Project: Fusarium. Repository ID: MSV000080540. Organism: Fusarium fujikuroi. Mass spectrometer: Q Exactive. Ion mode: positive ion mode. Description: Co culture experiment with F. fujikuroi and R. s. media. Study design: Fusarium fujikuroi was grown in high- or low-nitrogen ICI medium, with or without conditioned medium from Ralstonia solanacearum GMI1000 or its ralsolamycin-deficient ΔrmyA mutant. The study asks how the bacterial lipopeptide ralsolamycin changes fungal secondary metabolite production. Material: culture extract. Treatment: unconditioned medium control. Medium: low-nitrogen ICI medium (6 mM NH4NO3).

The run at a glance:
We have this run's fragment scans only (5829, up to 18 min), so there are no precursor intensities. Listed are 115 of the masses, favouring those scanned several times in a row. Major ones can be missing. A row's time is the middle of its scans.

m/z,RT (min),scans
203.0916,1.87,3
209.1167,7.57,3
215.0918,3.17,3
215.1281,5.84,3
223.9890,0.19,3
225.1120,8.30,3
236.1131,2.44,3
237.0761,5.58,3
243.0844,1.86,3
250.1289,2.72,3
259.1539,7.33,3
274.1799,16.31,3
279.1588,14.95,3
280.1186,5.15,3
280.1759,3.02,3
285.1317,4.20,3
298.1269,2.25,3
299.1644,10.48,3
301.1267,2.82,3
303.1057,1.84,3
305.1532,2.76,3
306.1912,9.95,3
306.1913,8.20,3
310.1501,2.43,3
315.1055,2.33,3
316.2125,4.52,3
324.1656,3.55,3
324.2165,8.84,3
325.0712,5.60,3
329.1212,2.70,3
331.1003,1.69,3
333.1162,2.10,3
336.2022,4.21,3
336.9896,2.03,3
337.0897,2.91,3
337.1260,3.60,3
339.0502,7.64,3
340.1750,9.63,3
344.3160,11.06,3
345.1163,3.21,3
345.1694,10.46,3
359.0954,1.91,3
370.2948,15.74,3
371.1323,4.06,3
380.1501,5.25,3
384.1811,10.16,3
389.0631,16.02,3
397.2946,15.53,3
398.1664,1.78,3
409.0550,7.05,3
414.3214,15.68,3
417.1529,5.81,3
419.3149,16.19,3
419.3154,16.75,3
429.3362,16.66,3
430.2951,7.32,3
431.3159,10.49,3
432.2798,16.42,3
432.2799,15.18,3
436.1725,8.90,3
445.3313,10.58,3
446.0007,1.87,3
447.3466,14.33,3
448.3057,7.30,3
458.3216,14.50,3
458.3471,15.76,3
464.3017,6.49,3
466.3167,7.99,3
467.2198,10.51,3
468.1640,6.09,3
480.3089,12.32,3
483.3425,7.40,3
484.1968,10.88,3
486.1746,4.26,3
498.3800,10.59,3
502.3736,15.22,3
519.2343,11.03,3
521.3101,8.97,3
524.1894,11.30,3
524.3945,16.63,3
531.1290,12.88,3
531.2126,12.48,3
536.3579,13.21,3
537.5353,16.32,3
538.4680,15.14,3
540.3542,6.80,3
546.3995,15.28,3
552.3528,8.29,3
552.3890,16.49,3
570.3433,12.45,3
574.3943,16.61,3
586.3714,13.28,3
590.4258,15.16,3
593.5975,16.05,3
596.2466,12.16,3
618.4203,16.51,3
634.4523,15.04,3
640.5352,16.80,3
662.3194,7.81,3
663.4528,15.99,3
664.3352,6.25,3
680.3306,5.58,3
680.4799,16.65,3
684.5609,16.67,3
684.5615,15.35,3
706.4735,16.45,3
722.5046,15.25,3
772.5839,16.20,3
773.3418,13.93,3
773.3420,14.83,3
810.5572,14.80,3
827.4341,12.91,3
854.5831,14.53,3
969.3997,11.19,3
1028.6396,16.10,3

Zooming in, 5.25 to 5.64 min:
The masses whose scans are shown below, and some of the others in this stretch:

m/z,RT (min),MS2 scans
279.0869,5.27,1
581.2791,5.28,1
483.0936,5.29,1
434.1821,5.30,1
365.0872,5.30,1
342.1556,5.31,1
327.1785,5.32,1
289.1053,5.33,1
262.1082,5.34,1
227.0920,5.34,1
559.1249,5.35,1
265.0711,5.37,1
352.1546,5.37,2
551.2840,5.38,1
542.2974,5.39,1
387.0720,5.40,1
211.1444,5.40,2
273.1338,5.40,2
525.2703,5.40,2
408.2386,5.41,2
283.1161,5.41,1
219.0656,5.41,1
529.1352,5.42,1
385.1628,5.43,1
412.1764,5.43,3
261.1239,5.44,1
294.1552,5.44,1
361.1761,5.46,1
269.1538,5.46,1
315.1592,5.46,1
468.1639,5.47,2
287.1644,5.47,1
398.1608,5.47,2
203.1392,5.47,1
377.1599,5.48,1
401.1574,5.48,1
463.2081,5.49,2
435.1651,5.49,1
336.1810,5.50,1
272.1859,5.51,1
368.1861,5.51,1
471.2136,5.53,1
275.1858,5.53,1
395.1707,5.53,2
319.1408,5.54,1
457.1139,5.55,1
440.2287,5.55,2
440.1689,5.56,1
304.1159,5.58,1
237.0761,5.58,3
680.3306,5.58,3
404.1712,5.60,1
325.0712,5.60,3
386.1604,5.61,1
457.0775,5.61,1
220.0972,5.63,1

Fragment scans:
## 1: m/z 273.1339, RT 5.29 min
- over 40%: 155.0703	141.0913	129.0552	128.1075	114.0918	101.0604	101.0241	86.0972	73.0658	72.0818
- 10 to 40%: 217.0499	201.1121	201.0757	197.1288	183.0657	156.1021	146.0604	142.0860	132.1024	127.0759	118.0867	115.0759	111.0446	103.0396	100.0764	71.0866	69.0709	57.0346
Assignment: Precursor loses C5H8O4 to 141.0913, C6H10O4 to 127.0759. Small ions: 132.1024 C6H14NO2+, 129.0552 C6H9O3+, 128.1075 C7H14NO+, 127.0759 C7H11O2+, 118.0867 C5H12NO2+, 115.0759 C6H11O2+, 114.0918 C6H12NO+, 111.0446 C6H7O2+, 103.0396 C4H7O3+, 101.0604 C5H9O2+, 101.0241 C4H5O3+, 100.0764 C5H10NO+, 86.0972 C5H12N+, 73.0658 C4H9O+, 72.0818 C4H10N+, 71.0866 C5H11+, 69.0709 C5H9+. Possible markers: 86.0972 (leucine or isoleucine immonium). No confident formula. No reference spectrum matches.

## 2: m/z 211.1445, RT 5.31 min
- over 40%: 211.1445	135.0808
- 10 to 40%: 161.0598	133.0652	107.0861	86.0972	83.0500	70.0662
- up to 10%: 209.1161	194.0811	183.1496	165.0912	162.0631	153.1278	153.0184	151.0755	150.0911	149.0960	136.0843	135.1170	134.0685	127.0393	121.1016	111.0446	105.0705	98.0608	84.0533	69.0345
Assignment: Ion formula probably C11H19N2O2+. This scan alone may not settle the call.
Assigned peaks: 69.0345 C4H5O+; 70.0662 C4H8N+; 83.0500 C5H7O+; 86.0972 C5H12N+; 98.0608 C5H8NO+; 105.0705 C8H9+; 107.0861 C8H11+; 111.0446 C6H7O2+; 121.1016 C9H13+; 133.0652 C9H9O+; 135.0808 C9H11O+; 135.1170 C10H15+; 149.0960 C10H13O+; 150.0911 C9H12NO+; 151.0755 C9H11O2+; 153.1278 C10H17O+; 165.0912 C10H13O2+; 183.1496 C10H19N2O+; 211.1445 C11H19N2O2+ precursor

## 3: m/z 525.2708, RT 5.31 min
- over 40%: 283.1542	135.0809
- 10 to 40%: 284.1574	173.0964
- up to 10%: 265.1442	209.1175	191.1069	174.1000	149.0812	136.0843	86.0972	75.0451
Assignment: Composition C27H41O10+; not identified further.
Assigned peaks: 75.0451 C3H7O2+; 135.0809 C9H11O+; 149.0812 C6H13O4+; 173.0964 C12H13O+; 191.1069 C12H15O2+; 209.1175 C12H17O3+; 265.1442 C15H21O4+; 283.1542 C15H23O5+

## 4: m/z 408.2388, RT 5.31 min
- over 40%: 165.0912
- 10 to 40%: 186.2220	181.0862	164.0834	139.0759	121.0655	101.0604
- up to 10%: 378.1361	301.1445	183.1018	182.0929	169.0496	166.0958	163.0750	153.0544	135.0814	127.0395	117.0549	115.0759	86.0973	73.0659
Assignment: Likely formula C22H30O6 ([M+NH4]+, ion C22H34NO6+).
Assigned peaks: 73.0659 C4H9O+; 101.0604 C5H9O2+; 115.0759 C6H11O2+; 117.0549 C5H9O3+; 121.0655 C8H9O+; 127.0395 C6H7O3+; 135.0814 C9H11O+; 139.0759 C8H11O2+; 153.0544 C8H9O3+; 163.0750 C10H11O2+; 164.0834 C10H12O2+•; 165.0912 C10H13O2+; 169.0496 C8H9O4+; 181.0862 C10H13O3+; 183.1018 C10H15O3+; 186.2220 C12H28N+

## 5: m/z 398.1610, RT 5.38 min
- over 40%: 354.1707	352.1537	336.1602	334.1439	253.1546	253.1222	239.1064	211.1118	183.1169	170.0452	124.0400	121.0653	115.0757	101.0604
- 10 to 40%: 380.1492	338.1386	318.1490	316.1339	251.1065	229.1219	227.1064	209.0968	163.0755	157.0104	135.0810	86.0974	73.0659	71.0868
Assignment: Ion formula probably C22H24NO6+.
Assigned peaks: 73.0659 C4H9O+; 86.0974 C5H12N+; 101.0604 C5H9O2+; 115.0757 C6H11O2+; 121.0653 C8H9O+; 124.0400 C6H6NO2+; 135.0810 C9H11O+; 163.0755 C10H11O2+; 170.0452 C7H8NO4+; 183.1169 C14H15+; 209.0968 C15H13O+; 211.1118 C15H15O+; 227.1064 C15H15O2+; 239.1064 C16H15O2+; 251.1065 C17H15O2+; 253.1222 C17H17O2+; 316.1339 C21H18NO2+; 318.1490 C21H20NO2+; 334.1439 C21H20NO3+; 336.1602 C21H22NO3+; 338.1386 C20H20NO4+; 352.1537 C21H22NO4+; 354.1707 C21H24NO4+; 380.1492 C22H22NO5+

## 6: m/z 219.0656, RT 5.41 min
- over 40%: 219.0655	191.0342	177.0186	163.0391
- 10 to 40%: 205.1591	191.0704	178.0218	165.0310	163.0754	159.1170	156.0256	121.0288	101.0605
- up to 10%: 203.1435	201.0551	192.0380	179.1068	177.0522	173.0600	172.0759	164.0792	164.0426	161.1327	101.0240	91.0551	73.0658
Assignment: Composition C12H11O4+; not identified further.
Assigned peaks: 91.0551 C7H7+; 101.0240 C4H5O3+; 121.0288 C7H5O2+; 163.0391 C9H7O3+; 163.0754 C10H11O2+; 173.0600 C11H9O2+; 177.0186 C9H5O4+; 191.0342 C10H7O4+; 191.0704 C11H11O3+; 201.0551 C12H9O3+; 219.0655 C12H11O4+ precursor

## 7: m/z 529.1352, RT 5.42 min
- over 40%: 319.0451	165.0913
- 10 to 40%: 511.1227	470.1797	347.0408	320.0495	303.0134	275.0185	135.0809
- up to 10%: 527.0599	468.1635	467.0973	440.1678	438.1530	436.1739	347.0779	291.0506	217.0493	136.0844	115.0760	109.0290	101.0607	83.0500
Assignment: Small ions: 135.0809 C9H11O+, 115.0760 C6H11O2+, 101.0607 C5H9O2+. No confident formula. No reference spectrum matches.

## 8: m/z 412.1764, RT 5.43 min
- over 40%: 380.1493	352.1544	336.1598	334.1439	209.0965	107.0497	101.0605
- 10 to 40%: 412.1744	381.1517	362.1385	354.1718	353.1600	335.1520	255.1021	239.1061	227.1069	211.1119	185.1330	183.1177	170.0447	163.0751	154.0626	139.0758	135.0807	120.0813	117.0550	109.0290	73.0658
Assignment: Reads as calcium adduct ion (CaC16H35NO6Cl+).

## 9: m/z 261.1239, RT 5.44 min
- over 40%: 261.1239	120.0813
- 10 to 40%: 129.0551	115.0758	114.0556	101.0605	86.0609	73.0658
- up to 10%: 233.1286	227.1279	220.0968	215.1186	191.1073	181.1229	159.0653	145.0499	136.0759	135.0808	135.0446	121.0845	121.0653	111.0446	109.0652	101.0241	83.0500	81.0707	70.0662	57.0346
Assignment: Composition C14H17N2O3+; not identified further. Class: Carboxylic acids and derivatives.
Assigned peaks: 57.0346 C3H5O+; 70.0662 C4H8N+; 73.0658 C4H9O+; 81.0707 C6H9+; 83.0500 C5H7O+; 86.0609 C4H8NO+; 101.0241 C4H5O3+; 101.0605 C5H9O2+; 109.0652 C7H9O+; 111.0446 C6H7O2+; 114.0556 C5H8NO2+; 115.0758 C6H11O2+; 120.0813 C8H10N+; 121.0653 C8H9O+; 129.0551 C6H9O3+; 135.0446 C8H7O2+; 135.0808 C9H11O+; 136.0759 C8H10NO+; 191.1073 C12H15O2+; 215.1186 C13H15N2O+; 220.0968 C12H14NO3+; 233.1286 C13H17N2O2+; 261.1239 C14H17N2O3+ precursor

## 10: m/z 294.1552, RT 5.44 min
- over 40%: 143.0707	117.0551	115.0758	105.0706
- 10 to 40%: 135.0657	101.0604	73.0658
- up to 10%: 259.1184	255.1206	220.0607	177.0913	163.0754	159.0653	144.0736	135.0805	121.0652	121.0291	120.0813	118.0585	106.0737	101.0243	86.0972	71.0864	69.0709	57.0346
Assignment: Likely formula C12H20O7 ([M+NH4]+, ion C12H24NO7+).
Assigned peaks: 57.0346 C3H5O+; 69.0709 C5H9+; 71.0864 C5H11+; 73.0658 C4H9O+; 101.0243 C4H5O3+; 101.0604 C5H9O2+; 105.0706 C8H9+; 115.0758 C6H11O2+; 117.0551 C5H9O3+; 121.0291 C7H5O2+; 121.0652 C8H9O+; 135.0657 C5H11O4+; 135.0805 C9H11O+; 143.0707 C7H11O3+; 159.0653 C7H11O4+; 163.0754 C10H11O2+; 177.0913 C11H13O2+; 259.1184 C12H19O6+

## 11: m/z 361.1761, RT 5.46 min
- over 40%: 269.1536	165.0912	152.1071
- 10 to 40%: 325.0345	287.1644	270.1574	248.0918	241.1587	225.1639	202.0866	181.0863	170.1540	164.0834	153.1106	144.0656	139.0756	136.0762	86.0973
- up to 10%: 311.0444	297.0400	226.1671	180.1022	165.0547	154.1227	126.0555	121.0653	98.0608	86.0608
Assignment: Candidate ion formulas, none certain: C19H25N2O5+ 0.52. If right, neutral C19H24N2O5, [M+H]+. Assuming C19H25N2O5+: fragment formulas: 287.1644 C18H23O3+, 269.1536 C18H21O2+, 248.0918 C13H14NO4+, 241.1587 C17H21O+, 225.1639 C17H21+, 202.0866 C12H12NO2+, 181.0863 C10H13O3+, 180.1022 C10H14NO2+, 170.1540 C10H20NO+, 165.0912 C10H13O2+, 165.0547 C9H9O3+, 154.1227 C9H16NO+, 152.1071 C9H14NO+, 144.0656 C6H10NO3+, 139.0756 C8H11O2+, 136.0762 C8H10NO+, 126.0555 C6H8NO2+, 121.0653 C8H9O+, 98.0608 C5H8NO+, 86.0973 C5H12N+, 86.0608 C4H8NO+. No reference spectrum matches.

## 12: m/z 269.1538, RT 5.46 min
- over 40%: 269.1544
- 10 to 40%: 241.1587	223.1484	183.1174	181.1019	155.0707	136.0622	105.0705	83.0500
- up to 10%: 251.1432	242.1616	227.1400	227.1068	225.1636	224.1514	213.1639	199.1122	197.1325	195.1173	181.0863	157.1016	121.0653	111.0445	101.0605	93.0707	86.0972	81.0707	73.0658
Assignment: Level 4: C18H21O2+.
Assigned peaks: 73.0658 C4H9O+; 81.0707 C6H9+; 83.0500 C5H7O+; 93.0707 C7H9+; 101.0605 C5H9O2+; 105.0705 C8H9+; 111.0445 C6H7O2+; 121.0653 C8H9O+; 157.1016 C12H13+; 181.1019 C14H13+; 183.1174 C14H15+; 195.1173 C15H15+; 197.1325 C15H17+; 199.1122 C14H15O+; 213.1639 C16H21+; 223.1484 C17H19+; 225.1636 C17H21+; 227.1068 C15H15O2+; 241.1587 C17H21O+; 251.1432 C18H19O+; 269.1544 C18H21O2+ precursor

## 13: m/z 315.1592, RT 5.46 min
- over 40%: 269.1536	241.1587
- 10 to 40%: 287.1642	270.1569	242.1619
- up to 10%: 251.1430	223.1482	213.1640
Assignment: Composition C19H23O4+; not identified further.
Assigned peaks: 213.1640 C16H21+; 223.1482 C17H19+; 241.1587 C17H21O+; 251.1430 C18H19O+; 269.1536 C18H21O2+; 287.1642 C18H23O3+

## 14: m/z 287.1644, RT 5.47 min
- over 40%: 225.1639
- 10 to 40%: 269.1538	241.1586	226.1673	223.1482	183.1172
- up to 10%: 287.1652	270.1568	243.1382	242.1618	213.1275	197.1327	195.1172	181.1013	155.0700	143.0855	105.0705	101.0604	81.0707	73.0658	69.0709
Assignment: Composition C18H23O3+; not identified further.
Assigned peaks: 69.0709 C5H9+; 73.0658 C4H9O+; 81.0707 C6H9+; 101.0604 C5H9O2+; 105.0705 C8H9+; 143.0855 C11H11+; 155.0700 C8H11O3+; 181.1013 C14H13+; 183.1172 C14H15+; 195.1172 C15H15+; 197.1327 C15H17+; 213.1275 C15H17O+; 223.1482 C17H19+; 225.1639 C17H21+; 241.1586 C17H21O+; 243.1382 C16H19O2+; 269.1538 C18H21O2+; 287.1652 C18H23O3+ precursor

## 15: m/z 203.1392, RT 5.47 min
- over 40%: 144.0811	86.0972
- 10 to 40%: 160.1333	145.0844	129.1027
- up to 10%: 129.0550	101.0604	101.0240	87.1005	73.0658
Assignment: Composition C9H19N2O3+; not identified further. Class: Carboxylic acids and derivatives.
Assigned peaks: 73.0658 C4H9O+; 86.0972 C5H12N+; 101.0240 C4H5O3+; 101.0604 C5H9O2+; 129.0550 C6H9O3+; 129.1027 C6H13N2O+; 160.1333 C8H18NO2+
Chance of each structure for C9H18N2O3 [M+H]+: Leu-ala, CC(C)CC(N)C(=O)NC(C)C(=O)O: 7%; Ala-Ile, CCC(C)C(NC(=O)C(C)N)C(=O)O: 5%; Ala-Leu, CC(C)CC(NC(=O)C(C)N)C(=O)O: 3%; none of these: 85%

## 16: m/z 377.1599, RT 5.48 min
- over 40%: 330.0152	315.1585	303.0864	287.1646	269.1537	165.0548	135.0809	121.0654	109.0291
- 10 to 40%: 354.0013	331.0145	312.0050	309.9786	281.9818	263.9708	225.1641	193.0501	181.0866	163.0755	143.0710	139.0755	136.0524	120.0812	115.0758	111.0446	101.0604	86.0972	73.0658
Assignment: Small ions: 143.0710 C7H11O3+, 135.0809 C9H11O+, 121.0654 C8H9O+, 120.0812 C8H10N+, 115.0758 C6H11O2+, 111.0446 C6H7O2+, 109.0291 C6H5O2+, 101.0604 C5H9O2+, 86.0972 C5H12N+, 73.0658 C4H9O+. Possible markers: 120.0812 (phenylalanine immonium), 86.0972 (leucine or isoleucine immonium). No confident formula. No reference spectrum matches.

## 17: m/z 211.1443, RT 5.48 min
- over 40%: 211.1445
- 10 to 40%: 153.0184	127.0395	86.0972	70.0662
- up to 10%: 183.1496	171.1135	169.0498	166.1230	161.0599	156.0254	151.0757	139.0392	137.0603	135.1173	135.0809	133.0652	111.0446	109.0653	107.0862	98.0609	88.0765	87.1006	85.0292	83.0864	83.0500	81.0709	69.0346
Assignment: Composition C11H19N2O2+; not identified further. Class: Carboxylic acids and derivatives.
Assigned peaks: 69.0346 C4H5O+; 70.0662 C4H8N+; 81.0709 C6H9+; 83.0500 C5H7O+; 83.0864 C6H11+; 85.0292 C4H5O2+; 86.0972 C5H12N+; 88.0765 C4H10NO+; 98.0609 C5H8NO+; 107.0862 C8H11+; 109.0653 C7H9O+; 111.0446 C6H7O2+; 133.0652 C9H9O+; 135.0809 C9H11O+; 135.1173 C10H15+; 137.0603 C8H9O2+; 151.0757 C9H11O2+; 166.1230 C10H16NO+; 171.1135 C8H15N2O2+; 183.1496 C10H19N2O+; 211.1445 C11H19N2O2+ precursor

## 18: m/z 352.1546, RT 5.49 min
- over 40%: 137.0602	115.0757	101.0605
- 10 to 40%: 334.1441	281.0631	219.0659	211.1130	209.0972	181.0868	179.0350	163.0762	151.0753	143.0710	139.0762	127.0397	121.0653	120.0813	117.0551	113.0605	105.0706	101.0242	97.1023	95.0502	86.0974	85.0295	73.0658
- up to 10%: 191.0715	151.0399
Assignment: Precursor ion composition C21H22NO4+; no structure assigned.
Assigned peaks: 73.0658 C4H9O+; 85.0295 C4H5O2+; 86.0974 C5H12N+; 95.0502 C6H7O+; 97.1023 C7H13+; 101.0242 C4H5O3+; 101.0605 C5H9O2+; 105.0706 C8H9+; 113.0605 C6H9O2+; 115.0757 C6H11O2+; 117.0551 C5H9O3+; 120.0813 C8H10N+; 121.0653 C8H9O+; 127.0397 C6H7O3+; 137.0602 C8H9O2+; 139.0762 C8H11O2+; 143.0710 C7H11O3+; 151.0399 C8H7O3+; 151.0753 C9H11O2+; 163.0762 C10H11O2+; 179.0350 C9H7O4+; 181.0868 C10H13O3+; 191.0715 C11H11O3+; 209.0972 C15H13O+; 211.1130 C15H15O+; 219.0659 C12H11O4+; 334.1441 C21H20NO3+

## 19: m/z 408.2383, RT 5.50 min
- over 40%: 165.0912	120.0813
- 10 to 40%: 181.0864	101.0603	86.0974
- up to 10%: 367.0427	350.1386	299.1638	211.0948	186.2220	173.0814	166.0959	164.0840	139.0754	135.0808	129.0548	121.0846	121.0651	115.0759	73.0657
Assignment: Composition C22H34NO6+; not identified further.
Assigned peaks: 73.0657 C4H9O+; 101.0603 C5H9O2+; 115.0759 C6H11O2+; 121.0651 C8H9O+; 129.0548 C6H9O3+; 135.0808 C9H11O+; 139.0754 C8H11O2+; 165.0912 C10H13O2+; 173.0814 C8H13O4+; 181.0864 C10H13O3+; 186.2220 C12H28N+; 299.1638 C19H23O3+

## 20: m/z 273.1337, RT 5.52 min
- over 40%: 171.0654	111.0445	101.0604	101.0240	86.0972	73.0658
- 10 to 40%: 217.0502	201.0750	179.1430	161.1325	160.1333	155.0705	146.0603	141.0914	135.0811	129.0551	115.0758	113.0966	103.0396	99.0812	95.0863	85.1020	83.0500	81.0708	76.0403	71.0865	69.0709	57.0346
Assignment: Precursor loses C5H8O4 to 141.0914. Small ions: 141.0914 C8H13O2+, 135.0811 C9H11O+, 129.0551 C6H9O3+, 115.0758 C6H11O2+, 113.0966 C7H13O+, 111.0445 C6H7O2+, 103.0396 C4H7O3+, 101.0604 C5H9O2+, 101.0240 C4H5O3+, 99.0812 C6H11O+, 95.0863 C7H11+, 86.0972 C5H12N+, 85.1020 C6H13+, 83.0500 C5H7O+, 81.0708 C6H9+, 76.0403 C2H6NO2+, 73.0658 C4H9O+, 71.0865 C5H11+, 69.0709 C5H9+. Possible markers: 86.0972 (leucine or isoleucine immonium). No confident formula. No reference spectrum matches.

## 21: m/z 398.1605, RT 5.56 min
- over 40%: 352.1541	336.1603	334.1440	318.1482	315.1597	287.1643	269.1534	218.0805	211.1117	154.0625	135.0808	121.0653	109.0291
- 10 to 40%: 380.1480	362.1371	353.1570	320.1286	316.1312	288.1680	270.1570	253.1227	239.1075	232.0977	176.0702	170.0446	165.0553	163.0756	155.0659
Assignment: Likely formula C22H23NO6 ([M+H]+, ion C22H24NO6+).
Assigned peaks: 109.0291 C6H5O2+; 121.0653 C8H9O+; 135.0808 C9H11O+; 154.0625 C8H10O3+•; 163.0756 C10H11O2+; 165.0553 C9H9O3+; 170.0446 C7H8NO4+; 176.0702 C10H10NO2+; 211.1117 C15H15O+; 232.0977 C13H14NO3+; 239.1075 C16H15O2+; 253.1227 C17H17O2+; 269.1534 C18H21O2+; 315.1597 C19H23O4+; 316.1312 C18H20O5+•; 318.1482 C18H22O5+•; 320.1286 C20H18NO3+; 334.1440 C21H20NO3+; 336.1603 C21H22NO3+; 352.1541 C21H22NO4+

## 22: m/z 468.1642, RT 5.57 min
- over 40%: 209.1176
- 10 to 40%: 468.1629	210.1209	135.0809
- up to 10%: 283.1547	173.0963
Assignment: Ion formula probably C23H27NNaO8+. This ion alone may not settle the call.
Assigned peaks: 135.0809 C9H11O+; 173.0963 C12H13O+; 209.1176 C12H17O3+; 283.1547 C15H23O5+; 468.1629 C23H27NNaO8+ precursor

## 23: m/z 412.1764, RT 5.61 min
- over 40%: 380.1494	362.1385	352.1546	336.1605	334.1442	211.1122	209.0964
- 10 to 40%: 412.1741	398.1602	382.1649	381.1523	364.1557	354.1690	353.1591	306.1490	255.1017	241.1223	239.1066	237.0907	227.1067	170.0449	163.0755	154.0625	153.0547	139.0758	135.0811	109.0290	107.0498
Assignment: Reads as metal adduct ion.

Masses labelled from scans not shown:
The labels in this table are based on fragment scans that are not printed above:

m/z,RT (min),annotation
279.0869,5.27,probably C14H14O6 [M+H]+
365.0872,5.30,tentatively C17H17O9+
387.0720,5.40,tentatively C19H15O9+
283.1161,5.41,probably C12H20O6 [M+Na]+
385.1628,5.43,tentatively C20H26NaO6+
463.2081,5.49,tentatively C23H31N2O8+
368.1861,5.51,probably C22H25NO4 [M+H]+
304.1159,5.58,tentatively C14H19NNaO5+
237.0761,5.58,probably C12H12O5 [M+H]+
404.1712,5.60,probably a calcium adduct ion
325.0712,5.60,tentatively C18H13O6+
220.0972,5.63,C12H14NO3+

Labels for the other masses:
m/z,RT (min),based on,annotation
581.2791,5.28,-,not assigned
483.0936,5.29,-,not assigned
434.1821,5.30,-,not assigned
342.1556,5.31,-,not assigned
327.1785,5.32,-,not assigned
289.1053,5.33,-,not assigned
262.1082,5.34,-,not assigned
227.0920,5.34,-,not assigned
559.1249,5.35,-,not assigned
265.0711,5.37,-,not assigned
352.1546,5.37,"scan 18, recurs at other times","C21H22NO4+ (perhaps background, or a peak's tail)"
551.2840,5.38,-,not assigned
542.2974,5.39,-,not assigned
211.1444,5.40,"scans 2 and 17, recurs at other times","tentatively C11H19N2O2+ (perhaps background, or a peak's tail)"
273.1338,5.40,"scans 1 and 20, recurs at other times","not assigned (perhaps background, or a peak's tail)"
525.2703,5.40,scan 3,C27H41O10+
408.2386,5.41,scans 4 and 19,probably C22H30O6 [M+NH4]+
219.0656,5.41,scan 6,C12H11O4+
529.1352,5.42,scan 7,not assigned
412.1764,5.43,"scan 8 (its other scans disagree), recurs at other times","probably a calcium adduct ion (perhaps background, or a peak's tail)"
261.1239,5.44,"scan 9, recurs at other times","C14H17N2O3+ (perhaps background, or a peak's tail)"
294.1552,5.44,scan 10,probably C12H20O7 [M+NH4]+
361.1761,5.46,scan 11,not assigned
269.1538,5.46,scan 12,C18H21O2+
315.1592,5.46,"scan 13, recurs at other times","C19H23O4+ (perhaps background, or a peak's tail)"
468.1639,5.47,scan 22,tentatively C23H27NNaO8+
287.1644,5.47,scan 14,C18H23O3+
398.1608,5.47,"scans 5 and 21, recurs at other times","probably C22H23NO6 [M+H]+ (perhaps background, or a peak's tail)"
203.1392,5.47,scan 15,C9H19N2O3+
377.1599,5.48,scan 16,not assigned
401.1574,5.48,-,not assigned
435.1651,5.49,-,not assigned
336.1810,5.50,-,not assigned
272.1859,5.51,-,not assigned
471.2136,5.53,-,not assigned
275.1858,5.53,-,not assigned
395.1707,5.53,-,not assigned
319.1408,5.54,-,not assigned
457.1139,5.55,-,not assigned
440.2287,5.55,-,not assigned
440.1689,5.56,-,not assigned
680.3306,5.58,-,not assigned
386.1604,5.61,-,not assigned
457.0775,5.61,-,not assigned